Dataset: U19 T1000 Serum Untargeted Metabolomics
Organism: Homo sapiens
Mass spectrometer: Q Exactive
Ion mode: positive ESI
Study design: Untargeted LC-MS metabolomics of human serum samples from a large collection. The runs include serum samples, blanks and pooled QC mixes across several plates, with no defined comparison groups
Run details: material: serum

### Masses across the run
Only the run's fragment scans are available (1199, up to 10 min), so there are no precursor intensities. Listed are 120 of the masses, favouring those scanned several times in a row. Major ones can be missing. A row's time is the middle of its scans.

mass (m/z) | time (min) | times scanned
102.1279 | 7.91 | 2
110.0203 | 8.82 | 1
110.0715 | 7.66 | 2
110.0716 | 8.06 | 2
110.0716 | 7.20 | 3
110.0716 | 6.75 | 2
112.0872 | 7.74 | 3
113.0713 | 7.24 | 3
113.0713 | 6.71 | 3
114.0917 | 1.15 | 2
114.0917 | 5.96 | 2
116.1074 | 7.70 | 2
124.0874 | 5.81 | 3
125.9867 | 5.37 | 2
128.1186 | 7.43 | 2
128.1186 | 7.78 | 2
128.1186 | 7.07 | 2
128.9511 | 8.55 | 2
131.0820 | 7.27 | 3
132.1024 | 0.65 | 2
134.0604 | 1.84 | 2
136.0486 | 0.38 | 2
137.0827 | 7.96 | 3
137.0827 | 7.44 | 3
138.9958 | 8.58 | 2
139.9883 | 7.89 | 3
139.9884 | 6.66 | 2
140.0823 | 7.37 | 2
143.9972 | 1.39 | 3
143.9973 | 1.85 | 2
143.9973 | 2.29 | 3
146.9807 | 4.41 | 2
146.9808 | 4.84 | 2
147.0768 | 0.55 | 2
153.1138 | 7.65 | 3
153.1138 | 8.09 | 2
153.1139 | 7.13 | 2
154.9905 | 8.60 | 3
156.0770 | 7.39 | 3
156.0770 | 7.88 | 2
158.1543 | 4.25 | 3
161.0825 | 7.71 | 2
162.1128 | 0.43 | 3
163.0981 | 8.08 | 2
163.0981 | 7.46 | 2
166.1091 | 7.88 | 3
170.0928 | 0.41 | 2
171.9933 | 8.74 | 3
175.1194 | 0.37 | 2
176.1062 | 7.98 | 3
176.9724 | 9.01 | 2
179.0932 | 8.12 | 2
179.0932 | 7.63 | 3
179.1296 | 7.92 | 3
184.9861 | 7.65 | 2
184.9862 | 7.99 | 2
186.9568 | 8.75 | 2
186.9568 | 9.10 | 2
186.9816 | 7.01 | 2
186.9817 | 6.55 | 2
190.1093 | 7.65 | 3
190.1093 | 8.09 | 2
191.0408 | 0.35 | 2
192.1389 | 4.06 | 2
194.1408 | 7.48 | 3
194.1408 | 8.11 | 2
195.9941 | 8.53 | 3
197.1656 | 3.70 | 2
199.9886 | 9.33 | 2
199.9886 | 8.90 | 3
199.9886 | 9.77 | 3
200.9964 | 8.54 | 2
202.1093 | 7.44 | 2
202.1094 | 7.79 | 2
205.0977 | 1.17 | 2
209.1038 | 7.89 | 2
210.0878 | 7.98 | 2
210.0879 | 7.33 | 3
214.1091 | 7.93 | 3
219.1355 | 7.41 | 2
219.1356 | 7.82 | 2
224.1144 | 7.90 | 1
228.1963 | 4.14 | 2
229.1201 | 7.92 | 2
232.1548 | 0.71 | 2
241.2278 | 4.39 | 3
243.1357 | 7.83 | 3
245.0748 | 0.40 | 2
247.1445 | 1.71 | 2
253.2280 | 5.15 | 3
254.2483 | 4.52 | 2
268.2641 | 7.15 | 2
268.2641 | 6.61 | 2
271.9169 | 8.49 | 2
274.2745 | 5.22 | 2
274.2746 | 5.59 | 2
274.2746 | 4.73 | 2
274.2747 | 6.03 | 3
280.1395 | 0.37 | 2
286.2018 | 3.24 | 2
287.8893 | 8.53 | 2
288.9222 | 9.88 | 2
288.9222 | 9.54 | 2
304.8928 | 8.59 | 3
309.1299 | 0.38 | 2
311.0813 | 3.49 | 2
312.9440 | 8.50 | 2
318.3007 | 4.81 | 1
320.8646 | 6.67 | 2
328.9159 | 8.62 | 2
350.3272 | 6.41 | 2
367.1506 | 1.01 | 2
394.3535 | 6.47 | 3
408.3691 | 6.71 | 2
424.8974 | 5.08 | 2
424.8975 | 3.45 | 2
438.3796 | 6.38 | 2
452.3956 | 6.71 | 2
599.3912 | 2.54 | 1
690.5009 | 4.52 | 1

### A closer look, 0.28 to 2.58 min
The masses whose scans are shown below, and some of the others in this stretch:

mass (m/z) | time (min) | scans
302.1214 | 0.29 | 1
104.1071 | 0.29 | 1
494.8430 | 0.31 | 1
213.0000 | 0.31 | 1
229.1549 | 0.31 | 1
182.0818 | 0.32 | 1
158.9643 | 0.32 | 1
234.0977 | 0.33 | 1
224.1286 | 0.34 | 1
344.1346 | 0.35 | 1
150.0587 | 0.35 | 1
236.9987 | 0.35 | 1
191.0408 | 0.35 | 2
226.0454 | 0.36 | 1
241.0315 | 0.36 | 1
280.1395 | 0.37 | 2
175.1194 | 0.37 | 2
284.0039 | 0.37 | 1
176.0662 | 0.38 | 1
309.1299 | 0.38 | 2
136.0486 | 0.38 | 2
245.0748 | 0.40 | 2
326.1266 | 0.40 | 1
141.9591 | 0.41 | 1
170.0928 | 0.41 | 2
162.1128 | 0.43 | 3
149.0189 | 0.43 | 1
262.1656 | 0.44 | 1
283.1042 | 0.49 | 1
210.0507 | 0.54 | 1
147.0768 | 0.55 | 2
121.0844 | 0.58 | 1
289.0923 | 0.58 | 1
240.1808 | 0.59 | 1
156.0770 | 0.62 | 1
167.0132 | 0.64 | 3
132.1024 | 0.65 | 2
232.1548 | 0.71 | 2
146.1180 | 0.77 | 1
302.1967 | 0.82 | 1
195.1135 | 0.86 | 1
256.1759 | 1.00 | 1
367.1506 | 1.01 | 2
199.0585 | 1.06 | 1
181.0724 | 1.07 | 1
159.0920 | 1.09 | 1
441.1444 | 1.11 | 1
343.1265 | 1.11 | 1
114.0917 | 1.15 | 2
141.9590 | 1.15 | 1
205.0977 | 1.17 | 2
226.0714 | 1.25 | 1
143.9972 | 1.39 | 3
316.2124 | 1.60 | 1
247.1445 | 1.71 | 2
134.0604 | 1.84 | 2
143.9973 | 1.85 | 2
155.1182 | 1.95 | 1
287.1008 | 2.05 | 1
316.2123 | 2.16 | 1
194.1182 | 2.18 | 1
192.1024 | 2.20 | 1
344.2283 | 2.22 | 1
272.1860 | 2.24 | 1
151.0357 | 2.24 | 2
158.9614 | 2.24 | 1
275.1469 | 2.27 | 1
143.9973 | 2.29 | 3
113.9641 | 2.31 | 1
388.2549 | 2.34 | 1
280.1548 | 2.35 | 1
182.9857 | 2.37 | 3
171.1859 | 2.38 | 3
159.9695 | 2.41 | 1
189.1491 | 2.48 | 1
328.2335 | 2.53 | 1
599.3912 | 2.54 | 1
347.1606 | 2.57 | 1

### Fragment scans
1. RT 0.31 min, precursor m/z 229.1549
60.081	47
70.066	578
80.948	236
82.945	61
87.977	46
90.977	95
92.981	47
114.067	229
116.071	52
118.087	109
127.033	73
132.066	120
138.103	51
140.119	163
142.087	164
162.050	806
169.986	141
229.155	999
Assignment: Tentative composition C11H21N2O3+. This scan alone may not settle the call.

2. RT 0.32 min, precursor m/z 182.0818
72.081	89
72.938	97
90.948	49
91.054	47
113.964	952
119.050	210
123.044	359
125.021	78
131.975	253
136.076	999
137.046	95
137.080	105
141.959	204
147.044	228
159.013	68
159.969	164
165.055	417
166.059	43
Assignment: Best structure, with high confidence: Tyrosine, NC(Cc1ccc(O)cc1)C(=O)O (C9H11NO3, [M+H]+). Confidence 0.94. Class: Carboxylic acids and derivatives.
Structure candidates for C9H11NO3 [M+H]+, most likely first:
94% Tyrosine, NC(Cc1ccc(O)cc1)C(=O)O
6% not listed
Assigned peaks:
165.055: C9H9O3+ loss of NH3
147.044: C9H7O2+ loss of H2O + NH3
136.076: C8H10NO+ tyrosine immonium
123.044: C7H7O2+ loss of C2H5NO
119.050: C8H7O+ loss of CH5NO2
91.054: C7H7+ benzyl/tropylium

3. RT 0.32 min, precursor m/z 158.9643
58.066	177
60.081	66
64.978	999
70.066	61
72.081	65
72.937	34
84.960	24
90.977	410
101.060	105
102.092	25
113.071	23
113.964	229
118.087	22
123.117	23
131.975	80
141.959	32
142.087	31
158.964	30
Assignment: Reads as salt cluster ion. This scan alone may not settle the call. Confidence 0.78.

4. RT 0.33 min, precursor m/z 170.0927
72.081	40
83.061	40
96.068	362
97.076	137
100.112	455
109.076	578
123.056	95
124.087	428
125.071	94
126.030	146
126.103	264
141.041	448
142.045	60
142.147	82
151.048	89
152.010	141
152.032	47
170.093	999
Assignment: [M+H]+ of C7H11N3O2; best candidate, uncertain: 1-Methyl-L-histidine, Cn1cnc(CC(N)C(=O)O)c1. Confidence 0.51.
Structure candidates for C7H11N3O2 [M+H]+, most likely first:
51% 1-Methyl-L-histidine, Cn1cnc(CC(N)C(=O)O)c1
28% 3-methylhistidine, Cn1cncc1CC(N)C(=O)O
21% not listed
Assigned peaks:
170.093: C7H12N3O2+ precursor
126.103: C6H12N3+ loss of CO2
126.030: C4H4N3O2+ loss of C3H8
125.071: C6H9N2O+ loss of CH3NO
124.087: C6H10N3+ loss of CH2O2
123.056: C6H7N2O+ loss of CH5NO
109.076: C6H9N2+ loss of CH3NO2
97.076: C5H9N2+ loss of C2H3NO2
83.061: C4H7N2+ loss of C3H5NO2
72.081: C4H10N+ loss of C3H2N2O2

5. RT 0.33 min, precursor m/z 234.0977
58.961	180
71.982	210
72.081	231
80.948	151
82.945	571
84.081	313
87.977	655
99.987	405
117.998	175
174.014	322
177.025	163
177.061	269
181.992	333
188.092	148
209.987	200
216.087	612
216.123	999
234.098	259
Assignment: Tentative composition C9H16NO6+. This ion alone may not settle the call. Much of the strong signal is not assigned to this ion.

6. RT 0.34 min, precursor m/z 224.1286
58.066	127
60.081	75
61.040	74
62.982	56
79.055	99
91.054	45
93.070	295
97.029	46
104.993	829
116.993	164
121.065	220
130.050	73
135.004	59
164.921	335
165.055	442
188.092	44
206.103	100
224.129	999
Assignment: Tentative composition C12H18NO3+.

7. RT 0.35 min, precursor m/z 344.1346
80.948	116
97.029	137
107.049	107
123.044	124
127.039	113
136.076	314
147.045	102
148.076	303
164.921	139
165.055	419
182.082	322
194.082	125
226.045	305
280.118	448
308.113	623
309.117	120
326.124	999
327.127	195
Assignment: C15H22NO8+; most likely C15H21NO8 as [M+H]+. No structure assigned. Confidence 0.96. Class: Carboxylic acids and derivatives.
Structure candidates for C15H21NO8 [M+H]+, most likely first:
18% N-(1-deoxy-fructopyranos-1-yl)-tyrosine betaine, O=C(O)C(Cc1ccc(O)cc1)NCC1(O)OCC(O)C(O)C1O
17% N-Fructosyl tyrosine, O=C(O)C(Cc1ccc(O)cc1)NCC1(O)OC(CO)C(O)C1O
3% O=C(O)C(Cc1ccc(O)cc1)NCC(=O)C(O)C(O)C(O)CO
62% not listed
Assigned peaks:
326.124: C15H20NO7+ loss of H2O
308.113: C15H18NO6+ loss of 2 H2O
280.118: C14H18NO5+ loss of CH2O2 + H2O
194.082: C10H12NO3+
182.082: C9H12NO3+
165.055: C9H9O3+
148.076: C9H10NO+
147.045: C9H7O2+
136.076: C8H10NO+
127.039: C6H7O3+
123.044: C7H7O2+
107.049: C7H7O+
97.029: C5H5O2+

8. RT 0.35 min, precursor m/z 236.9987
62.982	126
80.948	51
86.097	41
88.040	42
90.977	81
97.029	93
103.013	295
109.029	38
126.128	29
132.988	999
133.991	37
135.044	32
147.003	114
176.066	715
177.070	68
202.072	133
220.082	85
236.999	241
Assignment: Tentative composition C9H10KO3S+. This ion alone may not settle the call. Much of the strong signal is not assigned to this ion.

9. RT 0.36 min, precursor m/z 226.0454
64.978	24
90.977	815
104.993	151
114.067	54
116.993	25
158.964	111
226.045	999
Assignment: Appears at about the same time as scan 2, and together they fit one molecule, C9H11NO3, as [M+H]+ there and [M+2Na-H]+ here. From this scan alone: Reads as inorganic or metal-containing ion. Confidence 0.80.

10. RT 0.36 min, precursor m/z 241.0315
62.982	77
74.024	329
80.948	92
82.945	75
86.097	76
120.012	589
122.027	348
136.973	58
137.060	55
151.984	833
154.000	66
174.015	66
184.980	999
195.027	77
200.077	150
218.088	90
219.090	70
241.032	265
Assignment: Best structure, with high confidence: Cystine, NC(CSSCC(N)C(=O)O)C(=O)O (C6H12N2O4S2, [M+H]+). Confidence 0.93. Class: Carboxylic acids and derivatives.
Structure candidates for C6H12N2O4S2 [M+H]+, most likely first:
93% Cystine, NC(CSSCC(N)C(=O)O)C(=O)O
7% not listed
Assigned peaks:
241.032: C6H13N2O4S2+ precursor
195.027: C5H11N2O2S2+ loss of CH2O2
154.000: C3H8NO2S2+ loss of C3H5NO2
151.984: C3H6NO2S2+ loss of C3H7NO2
136.973: C3H5O2S2+
122.027: C3H8NO2S+
120.012: C3H6NO2S+
86.097: C5H12N+
74.024: C2H4NO2+

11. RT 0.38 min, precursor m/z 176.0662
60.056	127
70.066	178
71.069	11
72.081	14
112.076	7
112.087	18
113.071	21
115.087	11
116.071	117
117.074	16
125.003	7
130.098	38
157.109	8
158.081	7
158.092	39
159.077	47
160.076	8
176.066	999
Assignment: Tentative composition C5H10N3O4+. May be an in-source fragment. Confidence 0.69.
Assigned peaks:
176.066: C5H10N3O4+ precursor
72.081: C4H10N+
70.066: C4H8N+

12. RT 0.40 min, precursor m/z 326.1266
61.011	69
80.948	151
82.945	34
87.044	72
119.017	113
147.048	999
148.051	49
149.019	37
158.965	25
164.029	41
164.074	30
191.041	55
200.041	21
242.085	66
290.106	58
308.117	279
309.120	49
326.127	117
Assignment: C12H24NO7S+; most likely C12H23NO7S as [M+H]+. No structure assigned. Confidence 0.85.
Assigned peaks:
326.127: C12H24NO7S+ precursor
308.117: C12H22NO6S+ loss of H2O
290.106: C12H20NO5S+ loss of 2 H2O
242.085: C11H16NO3S+
147.048: C6H11O2S+
119.017: C4H7O2S+
87.044: C4H7O2+
61.011: C2H5S+

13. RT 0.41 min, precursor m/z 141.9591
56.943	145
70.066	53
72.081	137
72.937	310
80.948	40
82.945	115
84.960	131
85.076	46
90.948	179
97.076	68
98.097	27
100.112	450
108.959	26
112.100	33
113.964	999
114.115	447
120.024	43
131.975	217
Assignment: Reads as inorganic or metal-containing ion. Confidence 0.80.

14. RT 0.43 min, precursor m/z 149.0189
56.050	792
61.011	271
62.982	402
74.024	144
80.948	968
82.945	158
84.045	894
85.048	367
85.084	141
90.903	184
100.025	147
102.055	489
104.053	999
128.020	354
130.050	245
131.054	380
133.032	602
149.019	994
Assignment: Low-mass fragments fit 74.024 C2H4NO2+.

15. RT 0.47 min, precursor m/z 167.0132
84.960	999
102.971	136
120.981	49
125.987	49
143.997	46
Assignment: Reads as inorganic or metal-containing ion. Confidence 0.80.

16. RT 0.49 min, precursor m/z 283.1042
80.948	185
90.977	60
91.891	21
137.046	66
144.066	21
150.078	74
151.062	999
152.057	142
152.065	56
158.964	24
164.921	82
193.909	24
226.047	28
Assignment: C11H15N4O5+; most likely C11H14N4O5 as [M+H]+. No structure assigned. Confidence 0.74.
Structure candidates for C11H14N4O5 [M+H]+, most likely first:
20% 1-Methylinosine, Cn1cnc2c(ncn2C2OC(CO)C(O)C2O)c1=O
15% 6-O-methylinosine, COc1ncnc2c1ncn2C1OC(CO)C(O)C1O
3% Cn1cnc(=O)c2ncn(C3OC(CO)C(O)C3O)c21
3% dehydrocoformycin, O=C1CNC=Nc2c1ncn2C1OC(CO)C(O)C1O
59% not listed
Assigned peaks:
151.062: C6H7N4O+
137.046: C5H5N4O+

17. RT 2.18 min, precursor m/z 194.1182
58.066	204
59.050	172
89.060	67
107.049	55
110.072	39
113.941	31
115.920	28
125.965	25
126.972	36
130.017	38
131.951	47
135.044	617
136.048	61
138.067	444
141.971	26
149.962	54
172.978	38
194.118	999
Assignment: C11H16NO2+; most likely C11H15NO2 as [M+H]+. No structure assigned. Confidence 0.77.
Assigned peaks:
194.118: C11H16NO2+ precursor
135.044: C8H7O2+ loss of C3H9N
107.049: C7H7O+ loss of C4H9NO
59.050: C3H7O+
58.066: C3H8N+

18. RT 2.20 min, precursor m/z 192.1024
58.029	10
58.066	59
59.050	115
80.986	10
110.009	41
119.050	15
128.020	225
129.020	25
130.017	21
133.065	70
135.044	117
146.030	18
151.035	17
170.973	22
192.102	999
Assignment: Composition C11H14NO2+; not identified further. This ion alone may not settle the call. Confidence 0.94.
Assigned peaks:
192.102: C11H14NO2+ precursor
135.044: C8H7O2+ loss of C3H7N
133.065: C9H9O+ loss of C2H5NO
119.050: C8H7O+ loss of C3H7NO
59.050: C3H7O+
58.066: C3H8N+
58.029: C2H4NO+

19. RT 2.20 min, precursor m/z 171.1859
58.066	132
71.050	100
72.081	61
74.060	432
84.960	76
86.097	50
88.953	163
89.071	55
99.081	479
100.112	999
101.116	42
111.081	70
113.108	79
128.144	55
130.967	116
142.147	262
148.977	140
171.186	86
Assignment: C10H23N2+; most likely C10H22N2 as [M+H]+. No structure assigned. Much of the strong signal is not assigned to this ion.

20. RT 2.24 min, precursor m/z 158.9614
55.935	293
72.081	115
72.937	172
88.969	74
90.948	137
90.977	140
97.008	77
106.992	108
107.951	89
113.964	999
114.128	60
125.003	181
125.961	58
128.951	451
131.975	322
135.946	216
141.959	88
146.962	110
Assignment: Reads as salt cluster ion. Confidence 0.80.

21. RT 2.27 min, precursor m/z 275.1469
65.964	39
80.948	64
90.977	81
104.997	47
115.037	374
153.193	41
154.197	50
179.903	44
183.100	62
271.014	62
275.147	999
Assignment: [M+Na]+ of C11H24O6, probably 2,5,8,11,14-Pentaoxahexadecan-16-ol, COCCOCCOCCOCCOCCO. This ion alone may not settle the call. Confidence 0.74.
Assigned peaks:
275.147: C11H24NaO6+ precursor
183.100: C8H16NaO3+ loss of C3H8O3
115.037: C3H8NaO3+

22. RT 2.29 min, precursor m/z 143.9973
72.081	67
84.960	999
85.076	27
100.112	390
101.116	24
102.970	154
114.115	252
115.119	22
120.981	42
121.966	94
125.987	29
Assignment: No annotation.

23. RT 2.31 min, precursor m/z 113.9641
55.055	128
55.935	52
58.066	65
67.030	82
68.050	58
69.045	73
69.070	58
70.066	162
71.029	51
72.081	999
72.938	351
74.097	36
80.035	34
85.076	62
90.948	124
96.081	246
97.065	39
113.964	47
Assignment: Not annotated.

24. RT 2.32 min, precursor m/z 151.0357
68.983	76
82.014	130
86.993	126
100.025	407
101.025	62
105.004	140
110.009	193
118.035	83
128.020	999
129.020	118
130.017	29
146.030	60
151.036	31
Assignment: Probably not a sample metabolite as such: magnesium adduct ion, MgC5H7N2O2+. Confidence 0.79.

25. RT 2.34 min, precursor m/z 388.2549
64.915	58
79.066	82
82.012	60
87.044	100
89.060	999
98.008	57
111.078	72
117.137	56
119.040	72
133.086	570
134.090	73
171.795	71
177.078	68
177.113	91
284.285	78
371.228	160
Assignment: [M+NH4]+ of C16H34O9, probably Octaethylene glycol, OCCOCCOCCOCCOCCOCCOCCOCCO. Confidence 0.85. Class: Organooxygen compounds. This scan alone may not settle the call.
Structure candidates for C16H34O9 [M+NH4]+, most likely first:
85% Octaethylene glycol, OCCOCCOCCOCCOCCOCCOCCOCCO
15% not listed
Assigned peaks:
371.228: C16H35O9+ loss of NH3
177.113: C8H17O4+ from *CCOCCOCCOCCO
133.086: C6H13O3+ from *CCOCCOCCO
89.060: C4H9O2+ from *CCOCCO
87.044: C4H7O2+

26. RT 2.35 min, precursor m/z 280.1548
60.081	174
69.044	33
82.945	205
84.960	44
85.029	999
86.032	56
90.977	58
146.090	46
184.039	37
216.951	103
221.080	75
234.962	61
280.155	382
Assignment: Composition C15H22NO4+; not identified further. This scan alone may not settle the call. Confidence 0.98.
Assigned peaks:
280.155: C15H22NO4+ precursor
85.029: C4H5O2+
60.081: C3H10N+

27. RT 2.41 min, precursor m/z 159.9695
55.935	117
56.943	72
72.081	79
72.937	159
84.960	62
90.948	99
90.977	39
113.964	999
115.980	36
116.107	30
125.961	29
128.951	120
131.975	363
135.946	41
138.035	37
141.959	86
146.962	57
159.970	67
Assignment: Reads as inorganic or metal-containing ion. Confidence 0.80.

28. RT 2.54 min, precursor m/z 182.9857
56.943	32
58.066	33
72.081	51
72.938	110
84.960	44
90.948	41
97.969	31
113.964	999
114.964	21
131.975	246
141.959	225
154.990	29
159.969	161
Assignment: Reads as inorganic or metal-containing ion. Confidence 0.80.

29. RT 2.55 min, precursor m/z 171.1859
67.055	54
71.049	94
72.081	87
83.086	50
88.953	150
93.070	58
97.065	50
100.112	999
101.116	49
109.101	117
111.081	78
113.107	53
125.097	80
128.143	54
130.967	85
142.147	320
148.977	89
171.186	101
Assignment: C10H23N2+; most likely C10H22N2 as [M+H]+. No structure assigned. Confidence 0.86.
Structure candidates for C10H22N2 [M+H]+, most likely first:
17% N,N,N',N'-tetraethylethene-1,2-diamine, CCN(C=CN(CC)CC)CC
83% not listed
Assigned peaks:
171.186: C10H23N2+ precursor
128.143: C8H18N+ loss of C2H5N
113.107: C6H13N2+ loss of C4H10
100.112: C6H14N+ loss of C4H9N
93.070: C7H9+
83.086: C6H11+ loss of C4H12N2
72.081: C4H10N+ loss of C6H13N
67.055: C5H7+

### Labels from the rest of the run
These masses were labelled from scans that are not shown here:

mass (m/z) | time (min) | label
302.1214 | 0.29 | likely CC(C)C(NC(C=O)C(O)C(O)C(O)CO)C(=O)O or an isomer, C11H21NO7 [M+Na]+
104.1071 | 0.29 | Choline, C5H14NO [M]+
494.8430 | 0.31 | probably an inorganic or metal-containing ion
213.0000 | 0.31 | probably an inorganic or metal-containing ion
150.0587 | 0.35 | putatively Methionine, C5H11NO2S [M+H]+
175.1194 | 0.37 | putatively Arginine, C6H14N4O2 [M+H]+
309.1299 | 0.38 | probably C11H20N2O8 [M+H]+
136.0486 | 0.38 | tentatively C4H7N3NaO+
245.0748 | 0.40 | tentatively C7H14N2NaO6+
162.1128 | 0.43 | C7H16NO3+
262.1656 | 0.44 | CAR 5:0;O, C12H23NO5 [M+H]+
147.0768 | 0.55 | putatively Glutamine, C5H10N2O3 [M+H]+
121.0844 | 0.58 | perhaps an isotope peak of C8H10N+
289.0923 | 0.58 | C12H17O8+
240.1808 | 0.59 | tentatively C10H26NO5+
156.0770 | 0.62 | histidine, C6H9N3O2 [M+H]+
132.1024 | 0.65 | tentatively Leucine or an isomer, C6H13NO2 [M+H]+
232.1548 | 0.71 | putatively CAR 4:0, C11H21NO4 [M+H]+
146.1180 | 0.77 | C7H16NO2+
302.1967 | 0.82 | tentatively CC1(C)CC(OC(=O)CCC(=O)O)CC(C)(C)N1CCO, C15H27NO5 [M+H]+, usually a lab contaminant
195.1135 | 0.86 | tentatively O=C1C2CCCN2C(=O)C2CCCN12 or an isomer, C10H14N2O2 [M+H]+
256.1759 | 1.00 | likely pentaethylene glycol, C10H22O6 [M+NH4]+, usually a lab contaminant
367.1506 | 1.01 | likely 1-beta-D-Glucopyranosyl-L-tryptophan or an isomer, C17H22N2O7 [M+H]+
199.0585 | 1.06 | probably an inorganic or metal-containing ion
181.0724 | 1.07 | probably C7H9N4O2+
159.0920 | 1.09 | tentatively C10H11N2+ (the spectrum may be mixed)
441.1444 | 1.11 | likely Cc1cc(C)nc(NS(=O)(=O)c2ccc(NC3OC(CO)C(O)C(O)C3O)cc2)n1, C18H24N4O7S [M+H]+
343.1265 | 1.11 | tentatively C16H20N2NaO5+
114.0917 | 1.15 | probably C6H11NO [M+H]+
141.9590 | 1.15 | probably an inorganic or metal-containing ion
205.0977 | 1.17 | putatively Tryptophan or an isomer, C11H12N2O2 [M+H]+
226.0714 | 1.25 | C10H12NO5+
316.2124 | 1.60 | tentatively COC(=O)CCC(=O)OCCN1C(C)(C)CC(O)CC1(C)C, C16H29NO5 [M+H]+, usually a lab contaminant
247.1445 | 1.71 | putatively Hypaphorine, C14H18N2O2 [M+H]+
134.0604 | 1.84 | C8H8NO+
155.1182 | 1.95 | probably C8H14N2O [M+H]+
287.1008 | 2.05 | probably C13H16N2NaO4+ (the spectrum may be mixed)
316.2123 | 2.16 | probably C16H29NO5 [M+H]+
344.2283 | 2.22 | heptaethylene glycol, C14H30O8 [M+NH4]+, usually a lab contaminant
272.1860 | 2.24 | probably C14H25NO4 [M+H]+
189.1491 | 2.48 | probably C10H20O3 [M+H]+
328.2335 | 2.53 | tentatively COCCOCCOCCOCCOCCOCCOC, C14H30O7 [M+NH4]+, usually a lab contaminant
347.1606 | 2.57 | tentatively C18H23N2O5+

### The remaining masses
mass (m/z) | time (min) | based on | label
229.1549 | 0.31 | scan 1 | tentatively C11H21N2O3+
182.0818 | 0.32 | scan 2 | Tyrosine, C9H11NO3 [M+H]+
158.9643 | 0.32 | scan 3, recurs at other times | probably a salt cluster ion (perhaps background, or a peak's tail)
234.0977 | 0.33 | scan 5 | tentatively C9H16NO6+ (the spectrum may be mixed)
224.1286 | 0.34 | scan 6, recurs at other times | tentatively C12H18NO3+ (perhaps background, or a peak's tail)
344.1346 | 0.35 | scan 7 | probably C15H21NO8 [M+H]+
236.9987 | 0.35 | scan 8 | tentatively C9H10KO3S+ (the spectrum may be mixed)
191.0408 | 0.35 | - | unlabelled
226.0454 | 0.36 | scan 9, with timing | probably [M+2Na-H]+ of the molecule that gives 182.0818 (Tyrosine)
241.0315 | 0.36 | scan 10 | Cystine, C6H12N2O4S2 [M+H]+
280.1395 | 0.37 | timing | probably [M+H]+ of the molecule that gives 302.1214 (likely CC(C)C(NC(C=O)C(O)C(O)C(O)CO)C(=O)O or an isomer)
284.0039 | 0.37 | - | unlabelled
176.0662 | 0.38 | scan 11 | tentatively C5H10N3O4+
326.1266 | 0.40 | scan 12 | probably C12H23NO7S [M+H]+
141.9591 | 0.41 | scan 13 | probably an inorganic or metal-containing ion
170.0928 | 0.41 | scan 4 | tentatively 1-Methyl-L-histidine, C7H11N3O2 [M+H]+
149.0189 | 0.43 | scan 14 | unlabelled
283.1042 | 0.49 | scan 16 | probably C11H14N4O5 [M+H]+
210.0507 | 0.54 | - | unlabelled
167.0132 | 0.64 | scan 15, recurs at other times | probably an inorganic or metal-containing ion (perhaps background, or a peak's tail)
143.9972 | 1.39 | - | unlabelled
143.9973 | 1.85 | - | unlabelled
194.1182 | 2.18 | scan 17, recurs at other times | probably C11H15NO2 [M+H]+ (perhaps background, or a peak's tail)
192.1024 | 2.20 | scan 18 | probably C11H14NO2+
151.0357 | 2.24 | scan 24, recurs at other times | probably a magnesium adduct ion (perhaps background, or a peak's tail)
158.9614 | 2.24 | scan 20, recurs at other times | probably a salt cluster ion (perhaps background, or a peak's tail)
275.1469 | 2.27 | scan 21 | likely 2,5,8,11,14-Pentaoxahexadecan-16-ol, C11H24O6 [M+Na]+, usually a lab contaminant
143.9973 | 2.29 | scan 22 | unlabelled
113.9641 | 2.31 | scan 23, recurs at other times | unlabelled (perhaps background, or a peak's tail)
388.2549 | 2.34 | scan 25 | likely Octaethylene glycol, C16H34O9 [M+NH4]+, usually a lab contaminant
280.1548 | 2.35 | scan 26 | probably C15H22NO4+
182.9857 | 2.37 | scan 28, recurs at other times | probably an inorganic or metal-containing ion (perhaps background, or a peak's tail)
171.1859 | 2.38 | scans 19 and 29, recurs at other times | probably C10H22N2 [M+H]+ (the spectrum may be mixed) (perhaps background, or a peak's tail)
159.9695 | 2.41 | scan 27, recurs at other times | probably an inorganic or metal-containing ion (perhaps background, or a peak's tail)
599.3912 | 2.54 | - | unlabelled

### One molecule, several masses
- At 0.29 min, 2 masses probably come from one molecule, likely CC(C)C(NC(C=O)C(O)C(O)C(O)CO)C(=O)O or an isomer (C11H21NO7): 302.1214 [M+Na]+ and 280.1395 [M+H]+.
- At 0.32 min, 2 masses probably come from one molecule, Tyrosine (C9H11NO3): 182.0818 [M+H]+ and 226.0454 [M+2Na-H]+.